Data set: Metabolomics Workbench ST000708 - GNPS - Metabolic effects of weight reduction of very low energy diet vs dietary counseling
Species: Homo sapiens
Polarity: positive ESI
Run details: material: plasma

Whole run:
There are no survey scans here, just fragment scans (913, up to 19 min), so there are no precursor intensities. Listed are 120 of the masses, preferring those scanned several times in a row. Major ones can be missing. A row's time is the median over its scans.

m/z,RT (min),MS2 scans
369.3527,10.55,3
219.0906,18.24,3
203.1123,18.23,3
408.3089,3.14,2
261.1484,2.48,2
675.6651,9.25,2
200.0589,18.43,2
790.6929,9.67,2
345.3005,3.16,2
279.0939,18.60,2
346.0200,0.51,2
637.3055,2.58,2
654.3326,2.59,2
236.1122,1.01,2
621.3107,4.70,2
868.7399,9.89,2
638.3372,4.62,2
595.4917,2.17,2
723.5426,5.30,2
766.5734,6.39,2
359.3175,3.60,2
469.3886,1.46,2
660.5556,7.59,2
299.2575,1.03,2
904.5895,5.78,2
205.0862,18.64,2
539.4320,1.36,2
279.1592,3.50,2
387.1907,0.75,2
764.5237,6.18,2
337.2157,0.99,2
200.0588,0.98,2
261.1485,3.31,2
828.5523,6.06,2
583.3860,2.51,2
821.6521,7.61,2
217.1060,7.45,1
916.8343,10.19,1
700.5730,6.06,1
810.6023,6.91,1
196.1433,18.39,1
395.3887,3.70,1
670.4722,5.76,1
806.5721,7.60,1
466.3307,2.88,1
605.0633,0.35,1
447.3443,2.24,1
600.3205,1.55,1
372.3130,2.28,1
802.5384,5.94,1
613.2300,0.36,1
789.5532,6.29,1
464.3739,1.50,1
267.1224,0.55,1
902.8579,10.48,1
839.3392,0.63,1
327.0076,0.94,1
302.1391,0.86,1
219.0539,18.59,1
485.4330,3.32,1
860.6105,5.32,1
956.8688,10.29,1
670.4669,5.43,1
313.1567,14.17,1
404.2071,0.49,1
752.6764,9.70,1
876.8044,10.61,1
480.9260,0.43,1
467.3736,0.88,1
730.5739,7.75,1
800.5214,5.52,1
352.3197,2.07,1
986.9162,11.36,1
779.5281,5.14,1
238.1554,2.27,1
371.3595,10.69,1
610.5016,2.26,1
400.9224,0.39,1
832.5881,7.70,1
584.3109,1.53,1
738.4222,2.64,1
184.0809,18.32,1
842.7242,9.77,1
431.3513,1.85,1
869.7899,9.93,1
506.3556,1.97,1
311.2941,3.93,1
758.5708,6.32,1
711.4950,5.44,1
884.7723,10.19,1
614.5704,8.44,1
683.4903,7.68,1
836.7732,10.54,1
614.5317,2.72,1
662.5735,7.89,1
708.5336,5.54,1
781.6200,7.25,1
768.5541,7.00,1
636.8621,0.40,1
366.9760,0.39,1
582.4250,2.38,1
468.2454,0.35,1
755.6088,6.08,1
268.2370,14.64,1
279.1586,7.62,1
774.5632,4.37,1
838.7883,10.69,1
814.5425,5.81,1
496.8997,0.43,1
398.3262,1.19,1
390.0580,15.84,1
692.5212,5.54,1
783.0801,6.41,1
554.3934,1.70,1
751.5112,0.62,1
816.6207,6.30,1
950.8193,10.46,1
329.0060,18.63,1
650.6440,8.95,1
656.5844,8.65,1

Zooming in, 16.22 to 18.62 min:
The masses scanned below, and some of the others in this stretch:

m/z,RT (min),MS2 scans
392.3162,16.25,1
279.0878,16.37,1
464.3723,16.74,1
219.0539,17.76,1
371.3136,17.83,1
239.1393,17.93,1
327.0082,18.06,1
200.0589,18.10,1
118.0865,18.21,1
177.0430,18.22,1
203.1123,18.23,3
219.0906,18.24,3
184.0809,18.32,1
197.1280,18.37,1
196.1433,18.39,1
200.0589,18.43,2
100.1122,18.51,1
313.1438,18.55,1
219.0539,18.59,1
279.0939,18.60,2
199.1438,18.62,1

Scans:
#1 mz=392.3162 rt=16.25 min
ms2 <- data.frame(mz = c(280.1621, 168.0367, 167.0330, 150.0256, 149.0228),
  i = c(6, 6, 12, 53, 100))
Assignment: Tentative composition C24H42NO3+. This spectrum alone may not be enough to confirm it.
Assigned peaks:
  149.0228 C8H5O3+

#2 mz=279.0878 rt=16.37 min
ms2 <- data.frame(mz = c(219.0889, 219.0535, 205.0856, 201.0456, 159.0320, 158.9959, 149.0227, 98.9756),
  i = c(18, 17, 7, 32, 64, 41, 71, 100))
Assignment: Reads as metal adduct ion.

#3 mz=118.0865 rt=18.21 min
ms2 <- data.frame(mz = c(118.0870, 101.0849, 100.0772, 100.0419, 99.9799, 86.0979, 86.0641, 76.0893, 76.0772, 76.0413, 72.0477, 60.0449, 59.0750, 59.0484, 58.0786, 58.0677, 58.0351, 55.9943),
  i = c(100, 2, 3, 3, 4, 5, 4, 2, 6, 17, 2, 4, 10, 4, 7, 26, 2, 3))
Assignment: Composition C5H12NO2+; not identified further.

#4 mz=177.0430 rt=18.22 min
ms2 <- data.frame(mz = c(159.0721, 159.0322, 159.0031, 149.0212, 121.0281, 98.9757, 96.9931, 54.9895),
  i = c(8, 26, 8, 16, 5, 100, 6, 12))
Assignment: Reads as metal adduct ion.

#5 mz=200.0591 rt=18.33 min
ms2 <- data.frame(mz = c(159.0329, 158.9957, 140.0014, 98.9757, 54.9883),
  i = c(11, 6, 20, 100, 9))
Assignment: Likely calcium adduct ion: CaC7H14NO3+.

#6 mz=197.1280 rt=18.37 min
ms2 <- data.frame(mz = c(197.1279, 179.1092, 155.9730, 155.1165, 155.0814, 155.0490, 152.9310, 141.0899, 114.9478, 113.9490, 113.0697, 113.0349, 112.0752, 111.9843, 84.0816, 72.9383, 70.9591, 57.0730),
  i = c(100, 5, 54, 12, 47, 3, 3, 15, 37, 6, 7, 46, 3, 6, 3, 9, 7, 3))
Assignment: Tentative composition C10H17N2O2+. This scan alone may not settle the call.

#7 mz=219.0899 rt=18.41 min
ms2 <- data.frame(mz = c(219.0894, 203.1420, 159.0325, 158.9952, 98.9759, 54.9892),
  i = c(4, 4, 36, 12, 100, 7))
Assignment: Reads as metal adduct ion.

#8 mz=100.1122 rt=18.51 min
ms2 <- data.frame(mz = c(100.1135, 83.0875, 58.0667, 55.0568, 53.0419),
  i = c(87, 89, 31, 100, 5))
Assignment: Composition C6H14N+; not identified further.

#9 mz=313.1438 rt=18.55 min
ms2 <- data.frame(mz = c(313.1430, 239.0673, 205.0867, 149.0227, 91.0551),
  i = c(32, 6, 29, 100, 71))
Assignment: [M+H]+ of C19H20O4; probably Benzyl butyl phthalate, CCCCOC(=O)c1ccccc1C(=O)OCc1ccccc1 or a near isomer. Likely class: Benzene and substituted derivatives.
Assigned peaks:
  91.0551 C7H7+
  149.0227 C8H5O3+
  205.0867 C12H13O3+
  313.1430 C19H21O4+ (precursor)
Structure candidates for C19H20O4 [M+H]+, most likely first:
  Benzyl butyl phthalate, CCCCOC(=O)c1ccccc1C(=O)OCc1ccccc1 0.45
  other 0.55

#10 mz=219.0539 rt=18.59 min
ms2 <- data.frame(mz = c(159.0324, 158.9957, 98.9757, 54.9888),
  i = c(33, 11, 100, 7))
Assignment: Reads as metal adduct ion.

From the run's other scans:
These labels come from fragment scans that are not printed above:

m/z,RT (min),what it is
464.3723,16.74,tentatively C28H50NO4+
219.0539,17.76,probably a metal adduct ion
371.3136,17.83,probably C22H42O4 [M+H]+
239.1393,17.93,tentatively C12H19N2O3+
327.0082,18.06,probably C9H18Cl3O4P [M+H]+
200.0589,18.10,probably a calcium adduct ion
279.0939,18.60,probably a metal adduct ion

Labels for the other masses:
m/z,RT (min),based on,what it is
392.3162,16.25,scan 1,tentatively C24H42NO3+
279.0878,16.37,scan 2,probably a metal adduct ion
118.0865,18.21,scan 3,probably C5H12NO2+
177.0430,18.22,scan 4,probably a metal adduct ion
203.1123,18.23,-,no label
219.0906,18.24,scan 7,probably a metal adduct ion
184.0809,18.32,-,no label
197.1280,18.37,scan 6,tentatively C10H17N2O2+
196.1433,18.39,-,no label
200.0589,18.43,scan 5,probably a calcium adduct ion
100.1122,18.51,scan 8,probably C6H14N+
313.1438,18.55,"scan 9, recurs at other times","likely Benzyl butyl phthalate or an isomer, C19H20O4 [M+H]+, usually a lab contaminant (perhaps background, or a peak's tail)"
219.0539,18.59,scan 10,probably a metal adduct ion
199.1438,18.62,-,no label